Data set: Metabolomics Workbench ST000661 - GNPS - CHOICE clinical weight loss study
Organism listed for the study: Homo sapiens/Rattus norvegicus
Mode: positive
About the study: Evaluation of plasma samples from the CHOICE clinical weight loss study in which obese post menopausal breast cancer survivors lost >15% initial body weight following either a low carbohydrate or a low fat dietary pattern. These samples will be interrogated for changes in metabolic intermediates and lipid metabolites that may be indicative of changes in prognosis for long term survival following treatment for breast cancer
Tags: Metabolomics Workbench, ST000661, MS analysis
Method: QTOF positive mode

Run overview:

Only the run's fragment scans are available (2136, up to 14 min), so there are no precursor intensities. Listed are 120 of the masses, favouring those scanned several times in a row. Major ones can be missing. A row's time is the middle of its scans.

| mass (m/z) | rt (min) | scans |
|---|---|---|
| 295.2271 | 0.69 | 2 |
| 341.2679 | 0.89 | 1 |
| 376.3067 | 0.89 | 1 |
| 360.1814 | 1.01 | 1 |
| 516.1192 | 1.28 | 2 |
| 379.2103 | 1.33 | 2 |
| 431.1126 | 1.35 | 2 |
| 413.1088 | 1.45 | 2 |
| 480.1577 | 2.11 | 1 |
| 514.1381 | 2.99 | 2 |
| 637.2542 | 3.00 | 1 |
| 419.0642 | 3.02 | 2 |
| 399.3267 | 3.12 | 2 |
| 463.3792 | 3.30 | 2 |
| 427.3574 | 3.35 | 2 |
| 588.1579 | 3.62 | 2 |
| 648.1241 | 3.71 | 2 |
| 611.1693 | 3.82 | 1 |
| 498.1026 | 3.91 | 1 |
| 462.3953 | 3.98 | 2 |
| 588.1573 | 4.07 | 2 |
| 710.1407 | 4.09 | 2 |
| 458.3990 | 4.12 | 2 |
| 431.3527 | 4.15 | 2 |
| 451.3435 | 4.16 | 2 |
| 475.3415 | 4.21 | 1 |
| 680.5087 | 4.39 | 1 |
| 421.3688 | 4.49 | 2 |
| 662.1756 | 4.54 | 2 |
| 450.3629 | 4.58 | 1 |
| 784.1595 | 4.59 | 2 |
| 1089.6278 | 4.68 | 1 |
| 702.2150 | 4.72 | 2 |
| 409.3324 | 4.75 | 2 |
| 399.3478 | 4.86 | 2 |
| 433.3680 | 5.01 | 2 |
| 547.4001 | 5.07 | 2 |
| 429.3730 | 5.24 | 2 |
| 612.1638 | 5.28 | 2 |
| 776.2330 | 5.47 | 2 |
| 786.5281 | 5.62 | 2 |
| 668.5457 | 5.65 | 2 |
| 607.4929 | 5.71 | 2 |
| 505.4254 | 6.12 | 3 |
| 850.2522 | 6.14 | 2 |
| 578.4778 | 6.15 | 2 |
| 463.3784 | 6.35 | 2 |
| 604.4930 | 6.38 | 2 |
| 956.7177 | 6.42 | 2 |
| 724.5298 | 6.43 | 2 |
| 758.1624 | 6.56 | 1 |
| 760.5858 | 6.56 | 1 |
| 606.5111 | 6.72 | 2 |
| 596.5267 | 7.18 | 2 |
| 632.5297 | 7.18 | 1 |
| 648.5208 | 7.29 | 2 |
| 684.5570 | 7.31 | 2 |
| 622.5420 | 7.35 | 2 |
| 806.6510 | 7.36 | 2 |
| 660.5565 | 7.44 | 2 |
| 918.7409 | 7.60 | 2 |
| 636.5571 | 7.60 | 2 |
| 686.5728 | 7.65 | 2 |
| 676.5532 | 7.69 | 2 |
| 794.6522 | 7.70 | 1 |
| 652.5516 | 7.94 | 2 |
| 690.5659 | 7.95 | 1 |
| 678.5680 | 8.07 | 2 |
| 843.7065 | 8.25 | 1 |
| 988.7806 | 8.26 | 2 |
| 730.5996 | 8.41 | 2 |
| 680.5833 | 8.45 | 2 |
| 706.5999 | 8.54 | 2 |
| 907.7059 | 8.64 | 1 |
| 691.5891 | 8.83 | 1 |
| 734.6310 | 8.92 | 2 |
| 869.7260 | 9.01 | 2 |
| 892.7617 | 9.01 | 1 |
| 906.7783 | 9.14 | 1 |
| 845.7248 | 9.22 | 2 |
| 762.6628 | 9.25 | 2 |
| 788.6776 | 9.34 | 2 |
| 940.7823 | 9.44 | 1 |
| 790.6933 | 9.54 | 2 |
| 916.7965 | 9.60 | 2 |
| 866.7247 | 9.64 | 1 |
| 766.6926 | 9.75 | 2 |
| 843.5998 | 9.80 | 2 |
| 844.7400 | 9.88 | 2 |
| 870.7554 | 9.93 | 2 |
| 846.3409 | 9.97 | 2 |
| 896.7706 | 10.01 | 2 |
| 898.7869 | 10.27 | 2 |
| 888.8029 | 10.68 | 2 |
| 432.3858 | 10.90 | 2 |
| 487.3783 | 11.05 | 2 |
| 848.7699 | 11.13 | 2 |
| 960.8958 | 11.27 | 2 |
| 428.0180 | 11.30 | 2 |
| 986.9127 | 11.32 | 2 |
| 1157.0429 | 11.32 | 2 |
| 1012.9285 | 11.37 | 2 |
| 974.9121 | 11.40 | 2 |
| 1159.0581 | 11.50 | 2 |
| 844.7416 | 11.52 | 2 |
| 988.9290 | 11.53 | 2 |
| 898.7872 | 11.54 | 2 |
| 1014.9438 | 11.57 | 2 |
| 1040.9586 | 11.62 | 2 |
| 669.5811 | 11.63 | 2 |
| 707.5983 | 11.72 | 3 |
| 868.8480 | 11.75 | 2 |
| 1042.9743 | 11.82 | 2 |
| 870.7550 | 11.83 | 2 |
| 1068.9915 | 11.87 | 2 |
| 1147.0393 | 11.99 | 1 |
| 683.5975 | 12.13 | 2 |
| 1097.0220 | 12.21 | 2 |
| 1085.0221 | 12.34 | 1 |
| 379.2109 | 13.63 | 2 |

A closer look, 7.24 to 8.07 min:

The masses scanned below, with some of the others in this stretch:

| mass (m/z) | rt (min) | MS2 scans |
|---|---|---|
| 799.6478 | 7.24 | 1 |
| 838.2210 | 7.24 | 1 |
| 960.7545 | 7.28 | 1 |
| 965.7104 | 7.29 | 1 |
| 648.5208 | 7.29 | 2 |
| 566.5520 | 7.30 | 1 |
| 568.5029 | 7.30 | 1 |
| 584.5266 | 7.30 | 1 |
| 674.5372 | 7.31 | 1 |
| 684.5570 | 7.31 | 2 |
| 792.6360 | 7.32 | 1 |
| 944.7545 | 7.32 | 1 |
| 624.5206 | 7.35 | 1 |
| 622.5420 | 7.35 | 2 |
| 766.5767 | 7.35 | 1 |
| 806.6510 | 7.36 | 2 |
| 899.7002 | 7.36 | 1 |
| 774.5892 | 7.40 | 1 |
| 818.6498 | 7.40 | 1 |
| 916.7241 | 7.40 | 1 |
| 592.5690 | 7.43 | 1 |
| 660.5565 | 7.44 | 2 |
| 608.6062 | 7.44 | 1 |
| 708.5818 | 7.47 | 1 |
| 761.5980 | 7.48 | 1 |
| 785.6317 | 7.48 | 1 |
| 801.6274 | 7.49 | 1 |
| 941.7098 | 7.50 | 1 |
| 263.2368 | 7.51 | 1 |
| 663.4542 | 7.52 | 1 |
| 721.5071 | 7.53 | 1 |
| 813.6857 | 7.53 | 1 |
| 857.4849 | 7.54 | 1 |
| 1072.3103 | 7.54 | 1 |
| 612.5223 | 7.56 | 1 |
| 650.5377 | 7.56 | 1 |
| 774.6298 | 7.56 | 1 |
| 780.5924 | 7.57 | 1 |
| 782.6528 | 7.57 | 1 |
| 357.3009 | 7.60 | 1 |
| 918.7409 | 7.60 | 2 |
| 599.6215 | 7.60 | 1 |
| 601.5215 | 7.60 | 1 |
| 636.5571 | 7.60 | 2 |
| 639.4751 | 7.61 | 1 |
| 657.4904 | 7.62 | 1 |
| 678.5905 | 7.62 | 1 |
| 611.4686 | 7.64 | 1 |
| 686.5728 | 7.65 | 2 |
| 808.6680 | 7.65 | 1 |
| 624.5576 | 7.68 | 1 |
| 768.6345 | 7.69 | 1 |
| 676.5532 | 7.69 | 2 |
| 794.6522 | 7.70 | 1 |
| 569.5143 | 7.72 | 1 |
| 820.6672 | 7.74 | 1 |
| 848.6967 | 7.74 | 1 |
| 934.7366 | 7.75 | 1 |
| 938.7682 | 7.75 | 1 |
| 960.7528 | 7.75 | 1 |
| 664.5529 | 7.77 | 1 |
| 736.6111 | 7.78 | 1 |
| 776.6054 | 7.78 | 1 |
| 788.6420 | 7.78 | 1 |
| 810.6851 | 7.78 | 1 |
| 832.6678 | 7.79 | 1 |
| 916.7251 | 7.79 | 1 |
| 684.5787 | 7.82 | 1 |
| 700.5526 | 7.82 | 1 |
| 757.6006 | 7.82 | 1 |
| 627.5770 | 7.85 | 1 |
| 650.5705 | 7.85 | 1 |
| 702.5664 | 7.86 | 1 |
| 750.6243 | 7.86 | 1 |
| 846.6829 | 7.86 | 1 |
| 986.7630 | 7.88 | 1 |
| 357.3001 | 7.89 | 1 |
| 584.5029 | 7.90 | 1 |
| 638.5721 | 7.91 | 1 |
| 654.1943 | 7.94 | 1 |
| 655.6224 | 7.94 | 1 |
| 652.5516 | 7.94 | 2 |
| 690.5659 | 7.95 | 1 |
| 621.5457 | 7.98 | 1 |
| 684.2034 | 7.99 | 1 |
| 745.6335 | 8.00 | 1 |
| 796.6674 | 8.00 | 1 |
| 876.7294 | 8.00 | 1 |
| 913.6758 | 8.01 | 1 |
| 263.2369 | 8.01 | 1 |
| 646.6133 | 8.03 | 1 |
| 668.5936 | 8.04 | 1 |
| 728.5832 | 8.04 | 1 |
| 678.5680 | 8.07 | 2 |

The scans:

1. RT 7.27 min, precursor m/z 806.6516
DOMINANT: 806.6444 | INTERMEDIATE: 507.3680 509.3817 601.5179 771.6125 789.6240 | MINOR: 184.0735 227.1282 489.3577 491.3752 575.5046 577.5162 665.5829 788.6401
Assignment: Mass differences fit NH3 to 789.6240, H2O to 788.6401, H2O + NH3 to 771.6125. No formula scored well. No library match.

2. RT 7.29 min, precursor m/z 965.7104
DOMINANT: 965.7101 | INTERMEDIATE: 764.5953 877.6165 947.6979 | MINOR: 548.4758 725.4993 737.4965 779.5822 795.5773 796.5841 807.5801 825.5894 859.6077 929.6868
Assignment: Mass differences fit H2O to 947.6979, 2 H2O to 929.6868. No formula scored well. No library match.

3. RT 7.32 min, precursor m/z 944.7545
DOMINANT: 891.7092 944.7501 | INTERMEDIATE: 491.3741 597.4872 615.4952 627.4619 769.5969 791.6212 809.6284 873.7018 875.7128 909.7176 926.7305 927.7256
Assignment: Mass differences fit NH3 to 927.7256, H2O + NH3 to 909.7176. No formula scored well. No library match.

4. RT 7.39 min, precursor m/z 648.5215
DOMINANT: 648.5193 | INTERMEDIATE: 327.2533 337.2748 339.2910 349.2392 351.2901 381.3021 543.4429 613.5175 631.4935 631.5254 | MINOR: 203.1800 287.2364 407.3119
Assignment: Mass differences fit NH3 to 631.4935. Best ion formula, uncertain: C39H70NO6+.

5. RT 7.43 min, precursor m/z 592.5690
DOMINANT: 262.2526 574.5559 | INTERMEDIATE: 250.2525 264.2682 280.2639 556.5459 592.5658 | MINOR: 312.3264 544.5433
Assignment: Mass differences fit 2 H2O to 556.5459. Tentatively the lipid Cer 38:2;O2 (C38H73NO3, [M+H]+).

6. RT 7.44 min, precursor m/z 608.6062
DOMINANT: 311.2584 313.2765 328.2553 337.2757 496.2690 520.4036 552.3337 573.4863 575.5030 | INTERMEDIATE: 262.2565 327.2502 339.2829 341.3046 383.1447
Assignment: No formula scored well. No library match.

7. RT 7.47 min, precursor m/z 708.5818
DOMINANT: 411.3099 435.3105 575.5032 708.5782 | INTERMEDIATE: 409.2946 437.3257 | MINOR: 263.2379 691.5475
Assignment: C42H78NO7+; most likely C42H74O7 as [M+NH4]+. No structure assigned. Likely class: Glycerolipids.

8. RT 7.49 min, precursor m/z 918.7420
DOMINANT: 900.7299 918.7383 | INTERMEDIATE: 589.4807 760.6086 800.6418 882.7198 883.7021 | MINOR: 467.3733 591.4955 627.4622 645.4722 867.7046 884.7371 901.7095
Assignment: Mass differences fit H2O to 900.7299, H2O + NH3 to 883.7021, 2 H2O to 882.7198. No formula scored well. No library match.

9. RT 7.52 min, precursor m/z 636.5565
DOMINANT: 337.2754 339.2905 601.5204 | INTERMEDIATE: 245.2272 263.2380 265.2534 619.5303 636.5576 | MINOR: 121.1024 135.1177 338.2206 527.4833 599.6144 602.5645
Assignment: The fragments point to diacylglycerol: DG 18:1_18:2, C39H70O5, [M+NH4]+.

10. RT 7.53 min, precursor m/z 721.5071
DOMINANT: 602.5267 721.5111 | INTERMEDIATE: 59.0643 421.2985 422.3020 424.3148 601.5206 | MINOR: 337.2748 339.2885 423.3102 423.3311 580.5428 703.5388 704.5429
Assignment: Best ion formula, uncertain: C44H70N2O4P+. This ion alone may not settle the call.

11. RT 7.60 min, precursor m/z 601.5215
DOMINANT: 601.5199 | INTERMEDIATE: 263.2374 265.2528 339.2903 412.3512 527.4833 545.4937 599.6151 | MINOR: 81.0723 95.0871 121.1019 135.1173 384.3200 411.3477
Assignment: Comes out with scan 9, and the two masses fit one molecule, C39H70O5, as [M+NH4]+ there and [M+H-H2O]+ here. That would make the ion C39H69O4+.

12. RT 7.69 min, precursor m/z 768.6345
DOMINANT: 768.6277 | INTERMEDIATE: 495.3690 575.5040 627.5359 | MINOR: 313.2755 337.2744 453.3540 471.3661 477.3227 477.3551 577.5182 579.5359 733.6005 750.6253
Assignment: Mass differences fit H2O to 750.6253, H2O + NH3 to 733.6005. No formula scored well. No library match.

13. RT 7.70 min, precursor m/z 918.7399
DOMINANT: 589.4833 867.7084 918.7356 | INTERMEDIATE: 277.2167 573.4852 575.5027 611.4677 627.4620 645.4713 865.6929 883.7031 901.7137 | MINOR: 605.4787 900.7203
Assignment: Mass differences fit NH3 to 901.7137, H2O + NH3 to 883.7031. Best ion formula, uncertain: C55H100NO9+.

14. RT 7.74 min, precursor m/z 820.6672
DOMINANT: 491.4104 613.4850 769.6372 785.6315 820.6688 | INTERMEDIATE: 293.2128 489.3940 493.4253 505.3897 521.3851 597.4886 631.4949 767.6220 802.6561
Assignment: Mass differences fit H2O to 802.6561, H2O + NH3 to 785.6315. Best ion formula, uncertain: C49H90NO8+.

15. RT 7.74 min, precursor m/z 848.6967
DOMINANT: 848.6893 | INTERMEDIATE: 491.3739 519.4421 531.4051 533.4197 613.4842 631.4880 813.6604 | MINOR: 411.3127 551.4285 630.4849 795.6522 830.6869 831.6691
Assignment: Mass differences fit NH3 to 831.6691, H2O to 830.6869, H2O + NH3 to 813.6604. No formula scored well. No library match.

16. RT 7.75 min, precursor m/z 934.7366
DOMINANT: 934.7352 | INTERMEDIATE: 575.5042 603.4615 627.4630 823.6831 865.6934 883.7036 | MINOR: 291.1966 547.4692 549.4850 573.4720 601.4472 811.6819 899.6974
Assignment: Mass differences fit H2O + NH3 to 899.6974. Best ion formula, uncertain: C55H100NO10+. This ion alone may not settle the call.

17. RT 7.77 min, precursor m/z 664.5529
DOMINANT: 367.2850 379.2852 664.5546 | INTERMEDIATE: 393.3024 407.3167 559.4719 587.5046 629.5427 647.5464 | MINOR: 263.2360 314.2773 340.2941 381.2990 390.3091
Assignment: Ranked ion formulas (unconfirmed): C40H74NO6+ 0.73. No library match.

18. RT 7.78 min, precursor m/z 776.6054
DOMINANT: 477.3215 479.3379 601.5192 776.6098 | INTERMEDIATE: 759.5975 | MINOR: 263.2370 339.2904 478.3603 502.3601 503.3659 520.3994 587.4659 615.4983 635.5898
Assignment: Best ion formula, uncertain: C46H82NO8+.

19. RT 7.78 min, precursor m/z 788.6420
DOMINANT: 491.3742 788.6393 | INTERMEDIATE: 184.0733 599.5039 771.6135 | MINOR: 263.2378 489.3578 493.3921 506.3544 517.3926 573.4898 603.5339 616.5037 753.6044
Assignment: Mass differences fit NH3 to 771.6135. Best ion formula, uncertain: C48H86NO7+.

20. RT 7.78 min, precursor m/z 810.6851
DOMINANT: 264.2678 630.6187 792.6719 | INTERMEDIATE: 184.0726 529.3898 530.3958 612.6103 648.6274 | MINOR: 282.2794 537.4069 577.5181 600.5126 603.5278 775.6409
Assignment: Fragments are those of a hexosylceramide. Mass fits HexCer 18:1;O2/24:1, C48H91NO8, as [M+H]+.

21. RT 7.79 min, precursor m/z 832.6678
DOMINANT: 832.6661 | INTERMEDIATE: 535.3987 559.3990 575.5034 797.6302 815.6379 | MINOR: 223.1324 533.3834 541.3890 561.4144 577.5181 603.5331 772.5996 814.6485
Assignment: Elutes with scan 20, and the two masses fit one molecule, C48H91NO8, as [M+H]+ there and [M+Na]+ here. Mass differences fit H2O + NH3 to 797.6302. Tentatively the lipid HexCer 42:2;O2 (C48H91NO8, [M+Na]+). This ion alone may not settle the call.

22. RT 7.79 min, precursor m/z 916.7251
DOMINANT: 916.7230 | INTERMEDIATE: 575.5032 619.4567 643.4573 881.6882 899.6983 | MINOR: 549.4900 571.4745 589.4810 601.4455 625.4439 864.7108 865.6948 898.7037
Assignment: Mass differences fit NH3 to 899.6983, H2O + NH3 to 881.6882. Best ion formula, uncertain: C55H98NO9+.

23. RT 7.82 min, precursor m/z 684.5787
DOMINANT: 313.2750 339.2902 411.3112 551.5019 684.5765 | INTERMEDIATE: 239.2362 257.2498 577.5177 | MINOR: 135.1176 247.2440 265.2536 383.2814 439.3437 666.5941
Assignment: Best ion formula, uncertain: C40H78NO7+.

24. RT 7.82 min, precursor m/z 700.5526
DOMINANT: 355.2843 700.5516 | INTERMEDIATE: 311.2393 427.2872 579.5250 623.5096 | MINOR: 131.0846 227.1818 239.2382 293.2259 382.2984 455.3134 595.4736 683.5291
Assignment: Best ion formula, uncertain: C43H74NO6+.

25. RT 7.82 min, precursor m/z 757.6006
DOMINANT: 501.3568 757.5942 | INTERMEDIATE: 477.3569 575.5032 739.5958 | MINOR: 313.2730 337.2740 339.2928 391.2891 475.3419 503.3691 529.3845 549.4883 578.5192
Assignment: Best ion formula, uncertain: C47H81O7+.

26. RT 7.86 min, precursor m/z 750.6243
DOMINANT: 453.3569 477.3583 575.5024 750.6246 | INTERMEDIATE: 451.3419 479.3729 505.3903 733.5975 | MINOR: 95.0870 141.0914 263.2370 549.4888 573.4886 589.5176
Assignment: Best ion formula, uncertain: C45H84NO7+.

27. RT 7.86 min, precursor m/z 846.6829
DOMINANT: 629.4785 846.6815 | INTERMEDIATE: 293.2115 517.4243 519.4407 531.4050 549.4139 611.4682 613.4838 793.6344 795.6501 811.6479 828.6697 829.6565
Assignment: Mass differences fit NH3 to 829.6565, H2O to 828.6697, H2O + NH3 to 811.6479. Best ion formula, uncertain: C51H92NO8+.

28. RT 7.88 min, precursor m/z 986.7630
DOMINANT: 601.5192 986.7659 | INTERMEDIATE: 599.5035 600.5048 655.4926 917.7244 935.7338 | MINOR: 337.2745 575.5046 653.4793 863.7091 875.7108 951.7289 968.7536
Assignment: Mass differences fit H2O + NH3 to 951.7289. Best ion formula, uncertain: C59H104NO10+.

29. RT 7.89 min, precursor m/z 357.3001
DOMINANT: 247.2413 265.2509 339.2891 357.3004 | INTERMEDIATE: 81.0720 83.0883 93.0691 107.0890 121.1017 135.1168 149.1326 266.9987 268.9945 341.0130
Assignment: Mass differences fit H2O to 339.2891. Composition C21H41O4+; not identified further. This scan alone may not settle the call.

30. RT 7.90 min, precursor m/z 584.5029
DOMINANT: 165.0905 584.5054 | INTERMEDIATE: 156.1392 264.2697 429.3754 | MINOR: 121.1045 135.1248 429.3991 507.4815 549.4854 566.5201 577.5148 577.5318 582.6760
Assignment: Small ions: 156.1392 C9H18NO+. Ranked ion formulas (unconfirmed): C38H66NO3+ 0.61. The first would be C38H65NO3 as [M+H]+. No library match.

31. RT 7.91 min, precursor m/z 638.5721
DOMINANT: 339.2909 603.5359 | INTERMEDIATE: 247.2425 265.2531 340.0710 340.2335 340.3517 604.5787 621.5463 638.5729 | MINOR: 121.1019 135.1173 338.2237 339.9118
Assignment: Lipid: DG 18:1_18:1 (C39H72O5, [M+NH4]+).

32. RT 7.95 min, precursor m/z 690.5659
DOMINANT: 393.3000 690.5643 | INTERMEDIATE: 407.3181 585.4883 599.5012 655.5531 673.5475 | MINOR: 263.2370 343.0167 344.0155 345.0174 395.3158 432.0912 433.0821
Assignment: Mass differences fit C3H9NO2 to 599.5012. Best ion formula, uncertain: C42H76NO6+. This scan alone may not settle the call.

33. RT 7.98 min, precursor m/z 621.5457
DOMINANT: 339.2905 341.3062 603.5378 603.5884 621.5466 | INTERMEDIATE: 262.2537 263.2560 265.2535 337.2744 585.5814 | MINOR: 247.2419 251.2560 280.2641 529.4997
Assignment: Comes out with scan 31, and together they fit one molecule, C39H72O5, as [M+NH4]+ there and [M+H]+ here. So this ion is probably C39H73O5+.

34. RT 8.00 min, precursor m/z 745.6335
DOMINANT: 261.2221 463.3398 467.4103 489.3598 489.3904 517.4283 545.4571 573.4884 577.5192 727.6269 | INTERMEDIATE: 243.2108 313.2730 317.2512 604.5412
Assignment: Mass differences fit H2O to 727.6269. C47H85O6+; most likely C47H84O6 as [M+H]+. No structure assigned.

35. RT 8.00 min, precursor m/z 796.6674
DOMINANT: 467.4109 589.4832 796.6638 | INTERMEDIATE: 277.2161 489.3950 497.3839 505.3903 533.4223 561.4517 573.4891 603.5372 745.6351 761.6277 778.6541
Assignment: Mass differences fit H2O to 778.6541, H2O + NH3 to 761.6277. C47H90NO8+; most likely C47H89NO8 as [M+H]+. No structure assigned. This scan alone may not settle the call.

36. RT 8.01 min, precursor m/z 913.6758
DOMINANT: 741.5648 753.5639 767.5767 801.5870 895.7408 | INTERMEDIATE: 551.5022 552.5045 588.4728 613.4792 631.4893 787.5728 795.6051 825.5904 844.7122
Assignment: Best ion formula, uncertain: C52H95N2NaO7P+. This ion alone may not settle the call.

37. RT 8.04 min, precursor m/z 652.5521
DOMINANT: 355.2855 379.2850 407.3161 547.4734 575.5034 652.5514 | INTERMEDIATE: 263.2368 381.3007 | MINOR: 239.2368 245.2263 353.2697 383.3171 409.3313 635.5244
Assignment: Best ion formula, uncertain: C39H74NO6+.

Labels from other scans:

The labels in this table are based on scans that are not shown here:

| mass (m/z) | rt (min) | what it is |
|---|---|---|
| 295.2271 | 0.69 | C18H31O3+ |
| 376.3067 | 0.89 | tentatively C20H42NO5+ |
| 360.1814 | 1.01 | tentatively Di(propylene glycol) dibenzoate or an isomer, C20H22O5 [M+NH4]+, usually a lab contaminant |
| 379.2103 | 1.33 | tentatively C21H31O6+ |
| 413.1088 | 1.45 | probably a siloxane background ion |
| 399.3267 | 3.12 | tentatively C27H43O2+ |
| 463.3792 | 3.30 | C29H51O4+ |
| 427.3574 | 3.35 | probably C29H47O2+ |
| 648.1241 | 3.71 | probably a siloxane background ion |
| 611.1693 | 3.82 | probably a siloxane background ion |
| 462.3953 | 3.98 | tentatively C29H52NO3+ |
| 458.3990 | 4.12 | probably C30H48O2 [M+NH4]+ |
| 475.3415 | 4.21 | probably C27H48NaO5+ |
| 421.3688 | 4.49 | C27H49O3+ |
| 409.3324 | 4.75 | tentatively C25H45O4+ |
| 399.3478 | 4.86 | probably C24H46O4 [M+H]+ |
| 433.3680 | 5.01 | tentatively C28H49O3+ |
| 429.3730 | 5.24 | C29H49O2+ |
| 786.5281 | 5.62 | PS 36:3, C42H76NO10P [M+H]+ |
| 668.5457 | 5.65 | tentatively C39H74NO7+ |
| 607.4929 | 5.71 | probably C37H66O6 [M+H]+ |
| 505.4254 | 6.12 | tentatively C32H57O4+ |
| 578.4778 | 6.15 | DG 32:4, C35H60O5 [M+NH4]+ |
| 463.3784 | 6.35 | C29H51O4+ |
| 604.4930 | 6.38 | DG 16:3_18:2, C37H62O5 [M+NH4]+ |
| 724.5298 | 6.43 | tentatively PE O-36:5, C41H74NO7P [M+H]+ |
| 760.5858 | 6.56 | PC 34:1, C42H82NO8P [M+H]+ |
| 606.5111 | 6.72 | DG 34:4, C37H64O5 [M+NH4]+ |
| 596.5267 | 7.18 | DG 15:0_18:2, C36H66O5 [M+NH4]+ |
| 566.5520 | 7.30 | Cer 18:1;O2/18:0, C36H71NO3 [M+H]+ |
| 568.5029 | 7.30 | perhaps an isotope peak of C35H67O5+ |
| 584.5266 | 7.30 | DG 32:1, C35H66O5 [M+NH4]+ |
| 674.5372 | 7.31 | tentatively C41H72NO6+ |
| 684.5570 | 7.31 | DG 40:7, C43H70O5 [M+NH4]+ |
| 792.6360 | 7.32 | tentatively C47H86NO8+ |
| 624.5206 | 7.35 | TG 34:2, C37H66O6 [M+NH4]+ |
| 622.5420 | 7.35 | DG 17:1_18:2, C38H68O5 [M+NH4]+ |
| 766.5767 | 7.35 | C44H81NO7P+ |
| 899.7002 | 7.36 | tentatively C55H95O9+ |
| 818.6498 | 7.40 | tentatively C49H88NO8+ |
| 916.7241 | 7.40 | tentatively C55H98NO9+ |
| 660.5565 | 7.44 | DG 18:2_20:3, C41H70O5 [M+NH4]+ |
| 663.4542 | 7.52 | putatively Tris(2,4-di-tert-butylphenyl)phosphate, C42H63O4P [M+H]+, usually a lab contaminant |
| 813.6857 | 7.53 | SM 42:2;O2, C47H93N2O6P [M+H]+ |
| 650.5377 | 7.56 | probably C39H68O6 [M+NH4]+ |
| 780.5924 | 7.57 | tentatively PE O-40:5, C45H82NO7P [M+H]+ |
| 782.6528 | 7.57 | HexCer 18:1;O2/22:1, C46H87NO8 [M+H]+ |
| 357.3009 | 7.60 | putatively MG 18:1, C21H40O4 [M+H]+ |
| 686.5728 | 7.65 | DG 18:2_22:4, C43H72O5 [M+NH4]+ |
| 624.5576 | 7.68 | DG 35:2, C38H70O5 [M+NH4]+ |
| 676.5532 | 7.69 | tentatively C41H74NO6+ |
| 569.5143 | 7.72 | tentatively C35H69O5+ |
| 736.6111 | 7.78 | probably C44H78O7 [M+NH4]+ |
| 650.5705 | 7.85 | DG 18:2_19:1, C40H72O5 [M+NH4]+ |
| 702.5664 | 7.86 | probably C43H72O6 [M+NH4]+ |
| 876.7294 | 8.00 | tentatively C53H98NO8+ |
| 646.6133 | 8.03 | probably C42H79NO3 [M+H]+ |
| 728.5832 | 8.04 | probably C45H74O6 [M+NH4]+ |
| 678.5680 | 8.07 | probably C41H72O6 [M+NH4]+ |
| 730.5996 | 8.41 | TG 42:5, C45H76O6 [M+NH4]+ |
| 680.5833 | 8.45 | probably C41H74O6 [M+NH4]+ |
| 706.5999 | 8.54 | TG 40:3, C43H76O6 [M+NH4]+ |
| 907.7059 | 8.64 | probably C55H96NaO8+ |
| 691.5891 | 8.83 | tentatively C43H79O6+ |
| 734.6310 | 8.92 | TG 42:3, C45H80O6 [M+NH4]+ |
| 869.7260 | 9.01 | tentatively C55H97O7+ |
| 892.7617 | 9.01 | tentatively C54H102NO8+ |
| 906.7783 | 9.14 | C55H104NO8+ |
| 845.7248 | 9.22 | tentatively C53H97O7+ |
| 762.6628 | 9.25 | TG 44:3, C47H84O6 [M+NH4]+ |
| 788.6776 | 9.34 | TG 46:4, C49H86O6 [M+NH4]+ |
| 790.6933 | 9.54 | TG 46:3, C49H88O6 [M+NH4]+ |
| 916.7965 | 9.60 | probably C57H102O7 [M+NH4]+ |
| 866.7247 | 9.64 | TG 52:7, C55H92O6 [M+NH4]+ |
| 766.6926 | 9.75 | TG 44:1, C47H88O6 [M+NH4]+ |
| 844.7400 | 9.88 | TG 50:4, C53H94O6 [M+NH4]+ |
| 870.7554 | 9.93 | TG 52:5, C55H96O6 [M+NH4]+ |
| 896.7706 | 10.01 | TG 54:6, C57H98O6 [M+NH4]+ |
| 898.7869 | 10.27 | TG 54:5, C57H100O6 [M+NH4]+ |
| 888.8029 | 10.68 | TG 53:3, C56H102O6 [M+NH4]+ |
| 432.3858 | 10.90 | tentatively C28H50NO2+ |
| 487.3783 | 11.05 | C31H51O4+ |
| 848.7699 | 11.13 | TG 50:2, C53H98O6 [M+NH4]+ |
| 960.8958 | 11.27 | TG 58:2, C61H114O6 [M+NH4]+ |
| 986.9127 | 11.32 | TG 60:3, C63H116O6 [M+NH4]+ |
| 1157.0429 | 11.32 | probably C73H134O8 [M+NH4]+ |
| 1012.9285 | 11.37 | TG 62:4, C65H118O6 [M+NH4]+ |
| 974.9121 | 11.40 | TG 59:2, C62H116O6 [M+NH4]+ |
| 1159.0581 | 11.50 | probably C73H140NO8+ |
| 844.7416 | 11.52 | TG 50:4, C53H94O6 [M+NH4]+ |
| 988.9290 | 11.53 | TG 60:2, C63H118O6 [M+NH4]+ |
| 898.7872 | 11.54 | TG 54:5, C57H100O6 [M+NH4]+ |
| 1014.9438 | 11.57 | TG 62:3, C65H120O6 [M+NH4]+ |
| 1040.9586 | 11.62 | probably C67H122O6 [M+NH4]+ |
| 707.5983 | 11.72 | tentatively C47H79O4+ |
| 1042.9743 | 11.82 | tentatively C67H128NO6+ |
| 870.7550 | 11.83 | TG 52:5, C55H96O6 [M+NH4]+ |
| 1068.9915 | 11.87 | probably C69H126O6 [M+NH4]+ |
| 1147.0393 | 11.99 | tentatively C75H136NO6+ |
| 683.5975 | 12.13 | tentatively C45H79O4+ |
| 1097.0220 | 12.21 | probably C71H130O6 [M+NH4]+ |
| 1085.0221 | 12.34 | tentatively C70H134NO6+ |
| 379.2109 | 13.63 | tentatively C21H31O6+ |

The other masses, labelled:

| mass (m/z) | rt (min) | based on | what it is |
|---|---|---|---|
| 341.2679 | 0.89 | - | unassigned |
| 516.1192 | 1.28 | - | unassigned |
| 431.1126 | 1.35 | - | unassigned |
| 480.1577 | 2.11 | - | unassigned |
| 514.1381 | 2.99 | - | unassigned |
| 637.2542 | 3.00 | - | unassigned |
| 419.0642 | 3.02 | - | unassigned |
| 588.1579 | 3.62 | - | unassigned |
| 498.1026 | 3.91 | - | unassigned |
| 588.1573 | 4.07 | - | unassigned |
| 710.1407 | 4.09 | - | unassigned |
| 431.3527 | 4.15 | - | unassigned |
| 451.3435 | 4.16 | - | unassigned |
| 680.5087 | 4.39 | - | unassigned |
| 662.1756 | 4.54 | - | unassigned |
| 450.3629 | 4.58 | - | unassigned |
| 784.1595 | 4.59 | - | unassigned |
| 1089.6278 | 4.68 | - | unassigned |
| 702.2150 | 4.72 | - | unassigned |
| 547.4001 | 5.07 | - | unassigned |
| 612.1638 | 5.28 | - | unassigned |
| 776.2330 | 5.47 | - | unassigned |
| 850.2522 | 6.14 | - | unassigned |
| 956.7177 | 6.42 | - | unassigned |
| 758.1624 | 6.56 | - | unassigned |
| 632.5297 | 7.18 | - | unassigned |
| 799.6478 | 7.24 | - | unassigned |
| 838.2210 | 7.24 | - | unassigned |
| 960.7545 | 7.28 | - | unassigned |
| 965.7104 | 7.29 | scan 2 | unassigned |
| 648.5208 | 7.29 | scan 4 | tentatively C39H70NO6+ |
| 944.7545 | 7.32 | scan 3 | unassigned |
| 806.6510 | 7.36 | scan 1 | unassigned |
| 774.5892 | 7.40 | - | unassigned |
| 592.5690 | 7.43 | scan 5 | tentatively Cer 38:2;O2, C38H73NO3 [M+H]+ |
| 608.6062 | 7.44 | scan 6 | unassigned |
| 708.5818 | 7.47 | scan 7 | probably C42H74O7 [M+NH4]+ |
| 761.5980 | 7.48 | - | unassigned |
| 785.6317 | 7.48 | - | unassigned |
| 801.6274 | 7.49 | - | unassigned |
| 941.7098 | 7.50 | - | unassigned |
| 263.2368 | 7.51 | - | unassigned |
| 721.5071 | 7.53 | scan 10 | tentatively C44H70N2O4P+ |
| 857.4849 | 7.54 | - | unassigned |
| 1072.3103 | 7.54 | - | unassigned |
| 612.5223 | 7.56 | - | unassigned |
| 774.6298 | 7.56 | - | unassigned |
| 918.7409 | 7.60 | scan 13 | tentatively C55H100NO9+ |
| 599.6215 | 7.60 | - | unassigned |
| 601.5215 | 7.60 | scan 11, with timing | probably [M+H-H2O]+ of the molecule that gives 636.5571 (DG 18:1_18:2) |
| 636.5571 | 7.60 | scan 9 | DG 18:1_18:2, C39H70O5 [M+NH4]+ |
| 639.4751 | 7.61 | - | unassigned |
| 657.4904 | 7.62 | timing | probably [M+K]+ of the molecule that gives 636.5571 (DG 18:1_18:2) |
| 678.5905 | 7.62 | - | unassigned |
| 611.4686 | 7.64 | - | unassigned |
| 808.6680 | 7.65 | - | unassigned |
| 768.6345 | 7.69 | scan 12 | unassigned |
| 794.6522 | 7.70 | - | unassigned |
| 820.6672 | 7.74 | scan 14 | tentatively C49H90NO8+ |
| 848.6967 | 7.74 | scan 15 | unassigned |
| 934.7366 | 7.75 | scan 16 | tentatively C55H100NO10+ |
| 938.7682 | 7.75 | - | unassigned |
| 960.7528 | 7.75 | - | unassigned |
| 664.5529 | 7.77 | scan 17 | unassigned |
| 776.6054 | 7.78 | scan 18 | tentatively C46H82NO8+ |
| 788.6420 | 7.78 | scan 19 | tentatively C48H86NO7+ |
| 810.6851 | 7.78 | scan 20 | HexCer 18:1;O2/24:1, C48H91NO8 [M+H]+ |
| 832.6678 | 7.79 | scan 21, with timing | probably [M+Na]+ of the molecule that gives 810.6851 (HexCer 18:1;O2/24:1) |
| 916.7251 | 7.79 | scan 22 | tentatively C55H98NO9+ |
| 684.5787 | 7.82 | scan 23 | tentatively C40H78NO7+ |
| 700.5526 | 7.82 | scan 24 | tentatively C43H74NO6+ |
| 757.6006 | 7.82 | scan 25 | tentatively C47H81O7+ |
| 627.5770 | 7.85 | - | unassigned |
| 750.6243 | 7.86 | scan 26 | tentatively C45H84NO7+ |
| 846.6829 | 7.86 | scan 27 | tentatively C51H92NO8+ |
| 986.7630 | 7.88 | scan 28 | tentatively C59H104NO10+ |
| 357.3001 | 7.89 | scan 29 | probably C21H41O4+ |
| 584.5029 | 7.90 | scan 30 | unassigned |
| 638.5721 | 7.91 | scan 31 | DG 18:1_18:1, C39H72O5 [M+NH4]+ |
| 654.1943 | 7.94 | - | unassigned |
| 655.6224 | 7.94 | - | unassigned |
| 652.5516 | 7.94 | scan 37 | tentatively C39H74NO6+ |
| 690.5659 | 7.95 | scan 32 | tentatively C42H76NO6+ |
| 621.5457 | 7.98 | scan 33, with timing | probably [M+H]+ of the molecule that gives 638.5721 (DG 18:1_18:1) |
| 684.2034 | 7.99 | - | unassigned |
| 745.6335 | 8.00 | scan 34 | probably C47H84O6 [M+H]+ |
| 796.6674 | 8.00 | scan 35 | probably C47H89NO8 [M+H]+ |
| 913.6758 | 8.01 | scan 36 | tentatively C52H95N2NaO7P+ |
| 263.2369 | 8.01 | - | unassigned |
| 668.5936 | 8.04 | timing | probably [M+Na]+ of the molecule that gives 646.6133 (C42H79NO3) |
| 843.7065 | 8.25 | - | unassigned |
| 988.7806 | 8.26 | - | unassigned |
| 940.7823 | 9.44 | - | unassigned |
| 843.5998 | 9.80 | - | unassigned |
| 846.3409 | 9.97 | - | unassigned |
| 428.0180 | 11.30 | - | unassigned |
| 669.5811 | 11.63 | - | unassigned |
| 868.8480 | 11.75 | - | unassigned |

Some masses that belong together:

- At 7.60 min, 3 masses probably come from one molecule, DG 18:1_18:2 (C39H70O5): 636.5571 [M+NH4]+, 657.4904 [M+K]+ and 601.5215 [M+H-H2O]+.
- At 7.78 min, 2 masses probably come from one molecule, HexCer 18:1;O2/24:1 (C48H91NO8): 810.6851 [M+H]+ and 832.6678 [M+Na]+.
- At 7.91 min, 2 masses probably come from one molecule, DG 18:1_18:1 (C39H72O5): 638.5721 [M+NH4]+ and 621.5457 [M+H]+.
- At 8.03 min, 2 masses probably come from one molecule, C42H79NO3: 646.6133 [M+H]+ and 668.5936 [M+Na]+.